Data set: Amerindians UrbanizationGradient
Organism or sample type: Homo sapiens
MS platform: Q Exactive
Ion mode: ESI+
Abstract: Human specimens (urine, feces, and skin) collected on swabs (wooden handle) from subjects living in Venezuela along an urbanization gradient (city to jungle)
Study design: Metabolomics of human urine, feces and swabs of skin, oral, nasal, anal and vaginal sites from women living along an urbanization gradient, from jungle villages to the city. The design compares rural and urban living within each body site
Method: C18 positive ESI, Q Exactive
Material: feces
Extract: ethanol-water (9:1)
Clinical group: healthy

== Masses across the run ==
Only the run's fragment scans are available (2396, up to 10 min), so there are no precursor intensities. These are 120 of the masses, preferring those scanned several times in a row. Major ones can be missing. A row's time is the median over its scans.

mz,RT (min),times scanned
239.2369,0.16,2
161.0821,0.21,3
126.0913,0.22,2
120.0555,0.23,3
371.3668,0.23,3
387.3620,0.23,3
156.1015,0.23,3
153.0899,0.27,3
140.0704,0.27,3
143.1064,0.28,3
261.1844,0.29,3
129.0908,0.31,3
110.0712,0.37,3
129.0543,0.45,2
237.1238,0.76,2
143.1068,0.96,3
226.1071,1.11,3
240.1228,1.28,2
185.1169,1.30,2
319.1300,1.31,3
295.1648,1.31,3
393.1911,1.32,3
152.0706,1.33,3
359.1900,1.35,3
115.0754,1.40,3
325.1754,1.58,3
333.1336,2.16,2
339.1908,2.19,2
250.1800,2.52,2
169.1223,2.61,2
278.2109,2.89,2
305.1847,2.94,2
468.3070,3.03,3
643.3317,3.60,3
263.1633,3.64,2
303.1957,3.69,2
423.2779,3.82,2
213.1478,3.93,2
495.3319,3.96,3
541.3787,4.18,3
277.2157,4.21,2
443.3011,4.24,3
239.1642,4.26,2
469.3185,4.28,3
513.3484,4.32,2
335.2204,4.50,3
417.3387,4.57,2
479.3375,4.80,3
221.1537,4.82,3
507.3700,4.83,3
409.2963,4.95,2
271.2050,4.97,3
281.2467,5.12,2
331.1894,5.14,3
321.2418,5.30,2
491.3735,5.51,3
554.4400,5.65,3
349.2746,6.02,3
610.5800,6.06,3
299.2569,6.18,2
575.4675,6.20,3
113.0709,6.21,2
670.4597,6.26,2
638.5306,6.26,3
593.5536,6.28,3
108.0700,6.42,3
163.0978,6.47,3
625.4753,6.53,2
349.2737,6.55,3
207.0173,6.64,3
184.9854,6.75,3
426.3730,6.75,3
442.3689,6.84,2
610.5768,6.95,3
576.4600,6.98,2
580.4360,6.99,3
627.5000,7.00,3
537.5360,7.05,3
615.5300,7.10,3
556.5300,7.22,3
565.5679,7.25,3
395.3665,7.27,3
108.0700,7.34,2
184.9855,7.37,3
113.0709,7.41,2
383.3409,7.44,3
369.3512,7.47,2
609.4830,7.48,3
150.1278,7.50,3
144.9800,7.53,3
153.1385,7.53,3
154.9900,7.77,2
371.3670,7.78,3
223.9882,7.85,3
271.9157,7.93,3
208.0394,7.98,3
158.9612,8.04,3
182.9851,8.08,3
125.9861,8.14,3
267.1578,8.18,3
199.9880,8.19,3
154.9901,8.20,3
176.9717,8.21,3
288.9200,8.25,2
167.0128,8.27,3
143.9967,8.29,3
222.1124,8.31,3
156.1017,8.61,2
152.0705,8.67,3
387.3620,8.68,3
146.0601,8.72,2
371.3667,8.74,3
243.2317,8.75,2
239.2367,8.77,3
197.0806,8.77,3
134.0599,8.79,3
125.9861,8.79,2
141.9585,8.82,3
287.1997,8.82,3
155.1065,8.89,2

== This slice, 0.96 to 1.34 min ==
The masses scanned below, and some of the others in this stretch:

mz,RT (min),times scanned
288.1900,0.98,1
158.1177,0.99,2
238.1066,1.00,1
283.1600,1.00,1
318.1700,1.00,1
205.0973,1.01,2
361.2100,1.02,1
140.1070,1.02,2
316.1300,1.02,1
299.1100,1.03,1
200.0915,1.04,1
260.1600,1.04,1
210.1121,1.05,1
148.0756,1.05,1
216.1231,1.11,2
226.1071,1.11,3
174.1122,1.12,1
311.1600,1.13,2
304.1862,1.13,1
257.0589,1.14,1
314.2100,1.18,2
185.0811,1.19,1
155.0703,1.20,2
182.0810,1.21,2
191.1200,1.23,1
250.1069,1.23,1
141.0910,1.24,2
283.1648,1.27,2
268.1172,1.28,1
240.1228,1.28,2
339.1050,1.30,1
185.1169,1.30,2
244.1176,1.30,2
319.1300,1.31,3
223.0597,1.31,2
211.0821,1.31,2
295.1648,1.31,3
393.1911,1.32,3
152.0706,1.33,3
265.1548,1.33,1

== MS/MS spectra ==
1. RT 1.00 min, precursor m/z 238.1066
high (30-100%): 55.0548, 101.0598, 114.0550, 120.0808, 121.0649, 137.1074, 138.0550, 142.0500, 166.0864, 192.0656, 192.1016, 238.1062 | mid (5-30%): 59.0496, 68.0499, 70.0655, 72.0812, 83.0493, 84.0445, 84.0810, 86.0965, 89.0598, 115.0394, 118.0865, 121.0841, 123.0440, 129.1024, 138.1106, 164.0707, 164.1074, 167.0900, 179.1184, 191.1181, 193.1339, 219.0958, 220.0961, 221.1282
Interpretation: Likely formula C10H17NO4 ([M+Na]+, ion C10H17NNaO4+). This ion alone may not settle the call. Confidence 0.77.
Peak assignments:
  m/z 238.1062 C10H17NNaO4+ precursor
  m/z 220.0961 C10H15NNaO3+
  m/z 166.0864 C9H12NO2+
  m/z 164.1074 C10H14NO+
  m/z 164.0707 C9H10NO2+
  m/z 142.0500 C6H8NO3+
  m/z 138.0550 C7H8NO2+
  m/z 123.0440 C7H7O2+
  m/z 121.0649 C8H9O+
  m/z 120.0808 C8H10N+
  m/z 118.0865 C5H12NO2+
  m/z 115.0394 C5H7O3+
  m/z 114.0550 C5H8NO2+
  m/z 101.0598 C5H9O2+
  m/z 89.0598 C4H9O2+
  m/z 86.0965 C5H12N+
  m/z 84.0810 C5H10N+
  m/z 84.0445 C4H6NO+
  m/z 83.0493 C5H7O+
  m/z 72.0812 C4H10N+
  m/z 70.0655 C4H8N+
  m/z 68.0499 C4H6N+
  m/z 59.0496 C3H7O+
  m/z 55.0548 C4H7+

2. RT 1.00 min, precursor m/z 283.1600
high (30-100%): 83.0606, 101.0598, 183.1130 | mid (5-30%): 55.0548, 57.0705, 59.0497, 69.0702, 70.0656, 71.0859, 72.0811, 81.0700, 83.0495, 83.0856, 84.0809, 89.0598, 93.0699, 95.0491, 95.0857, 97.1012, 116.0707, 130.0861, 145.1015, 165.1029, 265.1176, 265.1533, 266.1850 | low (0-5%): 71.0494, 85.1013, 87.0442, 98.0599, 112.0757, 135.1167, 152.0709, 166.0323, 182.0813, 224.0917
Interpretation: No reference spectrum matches. Formula: undetermined. Low-mass fragments fit 116.0707 C5H10NO2+, 84.0809 C5H10N+, 83.0856 C6H11+, 83.0606 C4H7N2+, 81.0700 C6H9+, 72.0811 C4H10N+, 71.0859 C5H11+, 70.0656 C4H8N+, 69.0702 C5H9+, 59.0497 C3H7O+, 57.0705 C4H9+, 55.0548 C4H7+. Possible markers: 84.0809 (lysine or pipecolate immonium).

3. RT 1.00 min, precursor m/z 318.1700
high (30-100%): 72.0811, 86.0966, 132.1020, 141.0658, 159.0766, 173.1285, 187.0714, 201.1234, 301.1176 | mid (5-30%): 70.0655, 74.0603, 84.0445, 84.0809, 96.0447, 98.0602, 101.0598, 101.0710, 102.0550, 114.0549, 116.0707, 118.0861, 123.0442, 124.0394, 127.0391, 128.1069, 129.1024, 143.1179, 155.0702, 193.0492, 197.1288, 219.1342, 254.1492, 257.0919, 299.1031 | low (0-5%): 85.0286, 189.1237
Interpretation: Ion formula probably C18H24NO4+. A better scan would help confirm this. Much of the strong signal is not assigned to this ion.

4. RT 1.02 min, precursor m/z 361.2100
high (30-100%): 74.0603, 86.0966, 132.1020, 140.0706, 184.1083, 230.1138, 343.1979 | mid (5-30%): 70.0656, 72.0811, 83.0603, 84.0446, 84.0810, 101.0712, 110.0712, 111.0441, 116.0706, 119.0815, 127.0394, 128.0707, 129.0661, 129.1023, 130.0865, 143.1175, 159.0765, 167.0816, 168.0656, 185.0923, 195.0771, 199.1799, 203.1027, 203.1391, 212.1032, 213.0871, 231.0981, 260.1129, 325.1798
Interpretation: Likely formula C15H28N4O6 ([M+H]+, ion C15H29N4O6+). Confidence 0.99.
Peak assignments:
  m/z 343.1979 C15H27N4O5+
  m/z 260.1129 C11H18NO6+
  m/z 231.0981 C9H15N2O5+
  m/z 230.1138 C9H16N3O4+
  m/z 213.0871 C9H13N2O4+
  m/z 212.1032 C9H14N3O3+
  m/z 203.1391 C9H19N2O3+
  m/z 203.1027 C8H15N2O4+
  m/z 199.1799 C11H23N2O+
  m/z 195.0771 C9H11N2O3+
  m/z 185.0923 C8H13N2O3+
  m/z 184.1083 C8H14N3O2+
  m/z 168.0656 C8H10NO3+
  m/z 167.0816 C8H11N2O2+
  m/z 159.0765 C6H11N2O3+
  m/z 143.1175 C7H15N2O+
  m/z 140.0706 C7H10NO2+
  m/z 132.1020 C6H14NO2+
  m/z 130.0865 C6H12NO2+
  m/z 129.1023 C6H13N2O+
  m/z 129.0661 C5H9N2O2+
  m/z 128.0707 C6H10NO2+
  m/z 127.0394 C6H7O3+
  m/z 119.0815 C4H11N2O2+
  m/z 116.0706 C5H10NO2+
  m/z 111.0441 C6H7O2+
  m/z 110.0712 C5H8N3+
  m/z 101.0712 C4H9N2O+
  m/z 86.0966 C5H12N+
  m/z 84.0810 C5H10N+
  m/z 84.0446 C4H6NO+
  m/z 83.0603 C4H7N2+
  m/z 74.0603 C3H8NO+
  m/z 72.0811 C4H10N+
  m/z 70.0656 C4H8N+

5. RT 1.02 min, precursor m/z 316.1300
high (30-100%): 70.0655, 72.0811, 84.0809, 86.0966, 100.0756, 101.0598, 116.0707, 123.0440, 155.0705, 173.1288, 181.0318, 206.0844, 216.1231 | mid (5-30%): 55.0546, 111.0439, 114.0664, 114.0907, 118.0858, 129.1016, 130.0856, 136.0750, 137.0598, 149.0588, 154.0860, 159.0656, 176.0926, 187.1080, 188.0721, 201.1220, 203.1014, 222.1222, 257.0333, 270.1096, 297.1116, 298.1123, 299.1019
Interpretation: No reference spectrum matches. Ranked ion formulas (unconfirmed): C14H23NO5P+, score 0.45; C13H22N3O4S+, score 0.27; C16H18N3O4+, score 0.26. Low-mass fragments fit 118.0858 C5H12NO2+, 116.0707 C5H10NO2+, 86.0966 C5H12N+, 84.0809 C5H10N+, 72.0811 C4H10N+, 70.0655 C4H8N+, 55.0546 C4H7+. Possible markers: 86.0966 (leucine or isoleucine immonium), 84.0809 (lysine or pipecolate immonium), 70.0655 (proline immonium).

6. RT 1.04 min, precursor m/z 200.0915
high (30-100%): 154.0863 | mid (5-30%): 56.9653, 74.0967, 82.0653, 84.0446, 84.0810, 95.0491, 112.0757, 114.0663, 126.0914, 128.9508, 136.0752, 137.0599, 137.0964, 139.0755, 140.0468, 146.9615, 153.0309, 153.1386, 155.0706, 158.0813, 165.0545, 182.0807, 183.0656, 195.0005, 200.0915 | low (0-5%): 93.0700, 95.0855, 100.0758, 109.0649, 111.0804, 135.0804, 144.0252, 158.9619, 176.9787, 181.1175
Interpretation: The ion is C9H14NO4+. Confidence 1.00.
Peak assignments:
  m/z 200.0915 C9H14NO4+ precursor
  m/z 183.0656 C9H11O4+
  m/z 182.0807 C9H12NO3+
  m/z 165.0545 C9H9O3+
  m/z 158.0813 C7H12NO3+
  m/z 155.0706 C8H11O3+
  m/z 154.0863 C8H12NO2+
  m/z 139.0755 C8H11O2+
  m/z 137.0599 C8H9O2+
  m/z 136.0752 C8H10NO+
  m/z 126.0914 C7H12NO+
  m/z 112.0757 C6H10NO+
  m/z 95.0855 C7H11+
  m/z 95.0491 C6H7O+
  m/z 93.0700 C7H9+
  m/z 84.0810 C5H10N+
  m/z 84.0446 C4H6NO+
  m/z 82.0653 C5H8N+
Chance of each structure for C9H13NO4 [M+H]+:
  1-(2-oxopropanoyl)piperidine-2-carboxylic acid, CC(=O)C(=O)N1CCCCC1C(=O)O (14%)
  something else (86%)

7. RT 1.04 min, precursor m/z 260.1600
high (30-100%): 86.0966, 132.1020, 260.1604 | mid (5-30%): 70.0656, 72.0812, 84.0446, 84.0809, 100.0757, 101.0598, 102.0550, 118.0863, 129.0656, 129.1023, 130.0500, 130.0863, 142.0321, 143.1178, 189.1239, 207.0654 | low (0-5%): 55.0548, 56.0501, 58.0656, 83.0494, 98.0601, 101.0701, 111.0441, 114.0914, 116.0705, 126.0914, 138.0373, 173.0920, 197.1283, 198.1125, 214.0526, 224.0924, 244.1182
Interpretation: Likely formula C11H21N3O4 ([M+H]+, ion C11H22N3O4+). Confidence 0.96.
Peak assignments:
  m/z 260.1604 C11H22N3O4+ precursor
  m/z 198.1125 C10H16NO3+
  m/z 197.1283 C10H17N2O2+
  m/z 189.1239 C8H17N2O3+
  m/z 173.0920 C7H13N2O3+
  m/z 143.1178 C7H15N2O+
  m/z 132.1020 C6H14NO2+
  m/z 130.0863 C6H12NO2+
  m/z 130.0500 C5H8NO3+
  m/z 129.1023 C6H13N2O+
  m/z 129.0656 C5H9N2O2+
  m/z 126.0914 C7H12NO+
  m/z 118.0863 C5H12NO2+
  m/z 116.0705 C5H10NO2+
  m/z 114.0914 C6H12NO+
  m/z 111.0441 C6H7O2+
  m/z 102.0550 C4H8NO2+
  m/z 101.0701 C4H9N2O+
  m/z 101.0598 C5H9O2+
  m/z 100.0757 C5H10NO+
  m/z 98.0601 C5H8NO+
  m/z 86.0966 C5H12N+
  m/z 84.0809 C5H10N+
  m/z 84.0446 C4H6NO+
  m/z 83.0494 C5H7O+
  m/z 72.0812 C4H10N+
  m/z 70.0656 C4H8N+
  m/z 58.0656 C3H8N+
  m/z 56.0501 C3H6N+
  m/z 55.0548 C4H7+

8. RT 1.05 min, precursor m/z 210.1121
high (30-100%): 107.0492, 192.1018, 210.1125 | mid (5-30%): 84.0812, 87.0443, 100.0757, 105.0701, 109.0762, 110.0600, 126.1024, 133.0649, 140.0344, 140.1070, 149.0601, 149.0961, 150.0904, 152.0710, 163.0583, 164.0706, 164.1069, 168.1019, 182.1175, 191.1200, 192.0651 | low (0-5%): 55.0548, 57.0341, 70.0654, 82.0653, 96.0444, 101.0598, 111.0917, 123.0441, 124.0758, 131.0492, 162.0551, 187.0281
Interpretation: Likely formula C11H15NO3 ([M+H]+, ion C11H16NO3+). Confidence 0.92.
Peak assignments:
  m/z 210.1125 C11H16NO3+ precursor
  m/z 192.1018 C11H14NO2+
  m/z 182.1175 C10H16NO2+
  m/z 168.1019 C9H14NO2+
  m/z 164.1069 C10H14NO+
  m/z 164.0706 C9H10NO2+
  m/z 162.0551 C9H8NO2+
  m/z 152.0710 C8H10NO2+
  m/z 150.0904 C9H12NO+
  m/z 149.0961 C10H13O+
  m/z 149.0601 C9H9O2+
  m/z 140.1070 C8H14NO+
  m/z 140.0344 C6H6NO3+
  m/z 133.0649 C9H9O+
  m/z 131.0492 C9H7O+
  m/z 124.0758 C7H10NO+
  m/z 123.0441 C7H7O2+
  m/z 110.0600 C6H8NO+
  m/z 107.0492 C7H7O+
  m/z 105.0701 C8H9+
  m/z 101.0598 C5H9O2+
  m/z 100.0757 C5H10NO+
  m/z 96.0444 C5H6NO+
  m/z 87.0443 C4H7O2+
  m/z 84.0812 C5H10N+
  m/z 82.0653 C5H8N+
  m/z 70.0654 C4H8N+
  m/z 57.0341 C3H5O+
  m/z 55.0548 C4H7+

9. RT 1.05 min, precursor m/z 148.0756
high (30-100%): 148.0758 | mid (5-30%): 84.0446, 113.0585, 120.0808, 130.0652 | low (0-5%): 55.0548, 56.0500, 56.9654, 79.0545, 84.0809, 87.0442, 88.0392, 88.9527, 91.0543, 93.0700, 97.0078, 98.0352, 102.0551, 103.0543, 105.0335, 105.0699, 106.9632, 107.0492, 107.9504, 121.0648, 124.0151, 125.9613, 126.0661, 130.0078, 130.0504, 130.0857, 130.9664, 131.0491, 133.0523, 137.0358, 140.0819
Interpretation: The ion is C9H10NO+. Confidence 1.00.
Peak assignments:
  m/z 148.0758 C9H10NO+ precursor
  m/z 133.0523 C8H7NO+•
  m/z 131.0491 C9H7O+
  m/z 130.0652 C9H8N+
  m/z 121.0648 C8H9O+
  m/z 120.0808 C8H10N+
  m/z 107.0492 C7H7O+
  m/z 105.0699 C8H9+
  m/z 105.0335 C7H5O+
  m/z 103.0543 C8H7+
  m/z 93.0700 C7H9+
  m/z 91.0543 C7H7+
  m/z 84.0446 C4H6NO+
  m/z 79.0545 C6H7+
  m/z 56.0500 C3H6N+
  m/z 55.0548 C4H7+

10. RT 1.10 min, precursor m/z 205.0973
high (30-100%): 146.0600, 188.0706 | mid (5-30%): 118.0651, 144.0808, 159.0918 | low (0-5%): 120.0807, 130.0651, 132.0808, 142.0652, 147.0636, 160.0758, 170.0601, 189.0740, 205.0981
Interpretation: Level 2: Tryptophan | C11H12N2O2 | [M+H]+ | NC(Cc1c[nH]c2ccccc12)C(=O)O Could also be O=C(O)CNCc1c[nH]c2ccccc12. Compound class: Organoheterocyclic compounds / Indoles and derivatives.
Peak assignments:
  m/z 205.0981 C11H13N2O2+ precursor
  m/z 188.0706 C11H10NO2+
  m/z 170.0601 C11H8NO+
  m/z 160.0758 C10H10NO+
  m/z 159.0918 C10H11N2+
  m/z 146.0600 C9H8NO+
  m/z 144.0808 C10H10N+
  m/z 142.0652 C10H8N+
  m/z 132.0808 C9H10N+
  m/z 130.0651 C9H8N+
  m/z 118.0651 C8H8N+

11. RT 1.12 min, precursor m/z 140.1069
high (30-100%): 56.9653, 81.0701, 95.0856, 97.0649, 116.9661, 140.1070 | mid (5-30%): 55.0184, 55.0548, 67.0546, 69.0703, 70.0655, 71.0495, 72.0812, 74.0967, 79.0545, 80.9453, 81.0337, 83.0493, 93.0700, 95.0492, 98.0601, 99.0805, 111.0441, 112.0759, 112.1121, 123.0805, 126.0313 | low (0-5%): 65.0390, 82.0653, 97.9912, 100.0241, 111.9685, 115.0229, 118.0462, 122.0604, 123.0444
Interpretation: The ion is C8H14NO+. Confidence 0.93.
Peak assignments:
  m/z 140.1070 C8H14NO+ precursor
  m/z 123.0805 C8H11O+
  m/z 112.1121 C7H14N+
  m/z 112.0759 C6H10NO+
  m/z 99.0805 C6H11O+
  m/z 98.0601 C5H8NO+
  m/z 97.0649 C6H9O+
  m/z 95.0856 C7H11+
  m/z 95.0492 C6H7O+
  m/z 93.0700 C7H9+
  m/z 83.0493 C5H7O+
  m/z 82.0653 C5H8N+
  m/z 81.0701 C6H9+
  m/z 81.0337 C5H5O+
  m/z 79.0545 C6H7+
  m/z 74.0967 C4H12N+
  m/z 72.0812 C4H10N+
  m/z 71.0495 C4H7O+
  m/z 70.0655 C4H8N+
  m/z 69.0703 C5H9+
  m/z 67.0546 C5H7+
  m/z 65.0390 C5H5+
  m/z 55.0548 C4H7+
  m/z 55.0184 C3H3O+

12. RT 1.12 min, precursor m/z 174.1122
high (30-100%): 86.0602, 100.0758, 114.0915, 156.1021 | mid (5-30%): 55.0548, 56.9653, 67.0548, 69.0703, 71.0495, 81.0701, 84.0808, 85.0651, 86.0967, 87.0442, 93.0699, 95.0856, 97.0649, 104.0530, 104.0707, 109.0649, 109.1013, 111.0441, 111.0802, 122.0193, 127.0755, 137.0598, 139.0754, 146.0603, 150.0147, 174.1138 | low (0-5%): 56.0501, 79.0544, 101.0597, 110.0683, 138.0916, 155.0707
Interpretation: Likely formula C8H15NO3 ([M+H]+, ion C8H16NO3+). Confidence 0.83.
Peak assignments:
  m/z 174.1138 C8H16NO3+ precursor
  m/z 156.1021 C8H14NO2+
  m/z 139.0754 C8H11O2+
  m/z 138.0916 C8H12NO+
  m/z 127.0755 C7H11O2+
  m/z 114.0915 C6H12NO+
  m/z 111.0802 C7H11O+
  m/z 111.0441 C6H7O2+
  m/z 109.0649 C7H9O+
  m/z 104.0707 C4H10NO2+
  m/z 101.0597 C5H9O2+
  m/z 100.0758 C5H10NO+
  m/z 97.0649 C6H9O+
  m/z 95.0856 C7H11+
  m/z 93.0699 C7H9+
  m/z 87.0442 C4H7O2+
  m/z 86.0967 C5H12N+
  m/z 86.0602 C4H8NO+
  m/z 85.0651 C5H9O+
  m/z 84.0808 C5H10N+
  m/z 81.0701 C6H9+
  m/z 79.0544 C6H7+
  m/z 71.0495 C4H7O+
  m/z 69.0703 C5H9+
  m/z 67.0548 C5H7+
  m/z 55.0548 C4H7+

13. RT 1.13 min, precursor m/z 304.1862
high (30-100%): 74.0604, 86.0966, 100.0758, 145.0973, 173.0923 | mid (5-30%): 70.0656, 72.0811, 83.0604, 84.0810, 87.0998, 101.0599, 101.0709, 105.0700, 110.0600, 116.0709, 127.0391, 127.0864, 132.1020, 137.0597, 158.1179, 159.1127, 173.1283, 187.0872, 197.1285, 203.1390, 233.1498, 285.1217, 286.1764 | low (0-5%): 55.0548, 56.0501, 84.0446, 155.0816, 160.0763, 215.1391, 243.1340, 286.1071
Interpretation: Likely formula C13H25N3O5 ([M+H]+, ion C13H26N3O5+). Confidence 0.98. Class: Polypeptides.
Peak assignments:
  m/z 286.1764 C13H24N3O4+
  m/z 243.1340 C11H19N2O4+
  m/z 233.1498 C10H21N2O4+
  m/z 215.1391 C10H19N2O3+
  m/z 203.1390 C9H19N2O3+
  m/z 197.1285 C10H17N2O2+
  m/z 187.0872 C11H11N2O+
  m/z 173.1283 C8H17N2O2+
  m/z 173.0923 C7H13N2O3+
  m/z 160.0763 C10H10NO+
  m/z 159.1127 C7H15N2O2+
  m/z 158.1179 C8H16NO2+
  m/z 155.0816 C7H11N2O2+
  m/z 145.0973 C6H13N2O2+
  m/z 137.0597 C8H9O2+
  m/z 132.1020 C6H14NO2+
  m/z 127.0864 C6H11N2O+
  m/z 127.0391 C6H7O3+
  m/z 116.0709 C5H10NO2+
  m/z 110.0600 C6H8NO+
  m/z 105.0700 C8H9+
  m/z 101.0709 C4H9N2O+
  m/z 101.0599 C5H9O2+
  m/z 100.0758 C5H10NO+
  m/z 86.0966 C5H12N+
  m/z 84.0810 C5H10N+
  m/z 84.0446 C4H6NO+
  m/z 83.0604 C4H7N2+
  m/z 74.0604 C3H8NO+
  m/z 72.0811 C4H10N+
  m/z 70.0656 C4H8N+
  m/z 56.0501 C3H6N+
  m/z 55.0548 C4H7+
Chance of each structure for C13H25N3O5 [M+H]+:
  Ala-Thr-Leu, CC(C)CC(NC(=O)C(NC(=O)C(C)N)C(C)O)C(=O)O (11%)
  Thr-Ala-Leu, CC(C)CC(NC(=O)C(C)NC(=O)C(N)C(C)O)C(=O)O (6%)
  Ala-Thr-Ile, CCC(C)C(NC(=O)C(NC(=O)C(C)N)C(C)O)C(=O)O (4%)
  something else (79%)

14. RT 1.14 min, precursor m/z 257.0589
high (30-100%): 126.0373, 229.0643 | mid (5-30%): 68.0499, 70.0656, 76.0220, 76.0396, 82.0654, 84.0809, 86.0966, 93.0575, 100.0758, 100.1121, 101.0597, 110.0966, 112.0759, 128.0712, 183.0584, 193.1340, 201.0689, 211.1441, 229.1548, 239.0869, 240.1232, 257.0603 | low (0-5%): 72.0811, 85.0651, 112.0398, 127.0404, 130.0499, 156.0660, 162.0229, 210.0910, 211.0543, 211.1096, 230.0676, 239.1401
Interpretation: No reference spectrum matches. Ranked ion formulas (unconfirmed): C10H13N2O4S+, score 0.65. If right, neutral C10H12N2O4S, [M+H]+. If C10H13N2O4S+: fragment formulas: 229.0643 C9H13N2O3S+, 211.0543 C9H11N2O2S+, 201.0689 C8H13N2O2S+, 183.0584 C8H11N2OS+, 162.0229 C5H8NO3S+, 156.0660 C7H10NO3+, 130.0499 C5H8NO3+, 128.0712 C6H10NO2+, 126.0373 C6H8NS+, 112.0759 C6H10NO+, 112.0398 C5H6NO2+, 110.0966 C7H12N+, 101.0597 C5H9O2+, 100.0758 C5H10NO+, 85.0651 C5H9O+, 84.0809 C5H10N+, 82.0654 C5H8N+, 76.0396 C2H6NO2+, 76.0220 C2H6NS+, 72.0811 C4H10N+, 70.0656 C4H8N+, 68.0499 C4H6N+. Precursor loses CO to 229.0643.

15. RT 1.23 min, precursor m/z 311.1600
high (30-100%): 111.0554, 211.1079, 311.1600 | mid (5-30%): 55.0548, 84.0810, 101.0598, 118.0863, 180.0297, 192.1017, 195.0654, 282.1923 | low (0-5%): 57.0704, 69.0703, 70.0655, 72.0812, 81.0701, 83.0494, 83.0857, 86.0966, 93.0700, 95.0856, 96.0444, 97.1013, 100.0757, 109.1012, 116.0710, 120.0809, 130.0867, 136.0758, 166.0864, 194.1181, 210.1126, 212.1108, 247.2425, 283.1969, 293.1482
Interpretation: Ion formula probably C15H23N2O5+. A better scan would help confirm this. Confidence 0.64.
Peak assignments:
  m/z 311.1600 C15H23N2O5+ precursor
  m/z 293.1482 C15H21N2O4+
  m/z 211.1079 C10H15N2O3+
  m/z 210.1126 C11H16NO3+
  m/z 195.0654 C10H11O4+
  m/z 194.1181 C11H16NO2+
  m/z 192.1017 C11H14NO2+
  m/z 180.0297 C8H6NO4+
  m/z 166.0864 C9H12NO2+
  m/z 136.0758 C8H10NO+
  m/z 130.0867 C6H12NO2+
  m/z 120.0809 C8H10N+
  m/z 118.0863 C5H12NO2+
  m/z 116.0710 C5H10NO2+
  m/z 111.0554 C5H7N2O+
  m/z 109.1012 C8H13+
  m/z 101.0598 C5H9O2+
  m/z 100.0757 C5H10NO+
  m/z 97.1013 C7H13+
  m/z 96.0444 C5H6NO+
  m/z 95.0856 C7H11+
  m/z 93.0700 C7H9+
  m/z 86.0966 C5H12N+
  m/z 84.0810 C5H10N+
  m/z 83.0857 C6H11+
  m/z 83.0494 C5H7O+
  m/z 81.0701 C6H9+
  m/z 72.0812 C4H10N+
  m/z 70.0655 C4H8N+
  m/z 69.0703 C5H9+
  m/z 57.0704 C4H9+
  m/z 55.0548 C4H7+

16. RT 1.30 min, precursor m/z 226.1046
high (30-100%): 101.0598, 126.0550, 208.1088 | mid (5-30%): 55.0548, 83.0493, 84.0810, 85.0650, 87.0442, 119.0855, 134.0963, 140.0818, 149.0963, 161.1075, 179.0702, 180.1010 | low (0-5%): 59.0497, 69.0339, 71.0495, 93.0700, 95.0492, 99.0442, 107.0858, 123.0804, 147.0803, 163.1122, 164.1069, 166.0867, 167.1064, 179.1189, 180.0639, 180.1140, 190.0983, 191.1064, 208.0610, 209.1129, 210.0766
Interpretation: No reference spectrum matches. Formula: undetermined. Low-mass fragments fit 87.0442 C4H7O2+, 84.0810 C5H10N+, 55.0548 C4H7+.

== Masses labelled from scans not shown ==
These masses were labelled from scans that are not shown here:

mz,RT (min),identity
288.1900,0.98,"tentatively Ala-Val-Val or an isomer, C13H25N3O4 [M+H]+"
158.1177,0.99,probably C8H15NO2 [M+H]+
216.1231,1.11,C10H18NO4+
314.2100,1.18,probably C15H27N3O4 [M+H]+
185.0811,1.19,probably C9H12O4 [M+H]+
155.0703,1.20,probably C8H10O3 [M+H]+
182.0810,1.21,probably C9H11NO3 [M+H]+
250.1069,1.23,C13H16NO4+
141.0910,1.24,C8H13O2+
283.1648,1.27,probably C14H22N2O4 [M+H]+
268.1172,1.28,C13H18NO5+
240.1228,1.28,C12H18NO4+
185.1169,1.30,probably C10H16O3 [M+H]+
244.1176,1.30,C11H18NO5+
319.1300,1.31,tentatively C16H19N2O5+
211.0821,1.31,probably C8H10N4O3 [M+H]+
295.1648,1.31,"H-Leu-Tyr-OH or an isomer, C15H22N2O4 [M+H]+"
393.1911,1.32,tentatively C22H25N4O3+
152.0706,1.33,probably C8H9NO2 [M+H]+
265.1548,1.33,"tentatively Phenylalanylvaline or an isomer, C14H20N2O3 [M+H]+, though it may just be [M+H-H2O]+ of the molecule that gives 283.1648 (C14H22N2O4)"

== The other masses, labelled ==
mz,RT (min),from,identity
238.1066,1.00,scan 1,probably C10H17NO4 [M+Na]+
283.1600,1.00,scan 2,not assigned
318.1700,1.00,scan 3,tentatively C18H24NO4+ (the spectrum may be mixed)
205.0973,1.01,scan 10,"putatively Tryptophan or an isomer, C11H12N2O2 [M+H]+"
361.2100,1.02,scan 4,probably C15H28N4O6 [M+H]+
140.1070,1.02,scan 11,C8H14NO+
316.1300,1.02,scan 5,not assigned
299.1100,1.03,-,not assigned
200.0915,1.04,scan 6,C9H14NO4+
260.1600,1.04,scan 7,probably C11H21N3O4 [M+H]+
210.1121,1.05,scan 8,probably C11H15NO3 [M+H]+
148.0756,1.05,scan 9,C9H10NO+
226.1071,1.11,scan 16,not assigned
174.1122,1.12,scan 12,probably C8H15NO3 [M+H]+
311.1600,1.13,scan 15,tentatively C15H23N2O5+
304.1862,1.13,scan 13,probably C13H25N3O5 [M+H]+
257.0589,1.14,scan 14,not assigned
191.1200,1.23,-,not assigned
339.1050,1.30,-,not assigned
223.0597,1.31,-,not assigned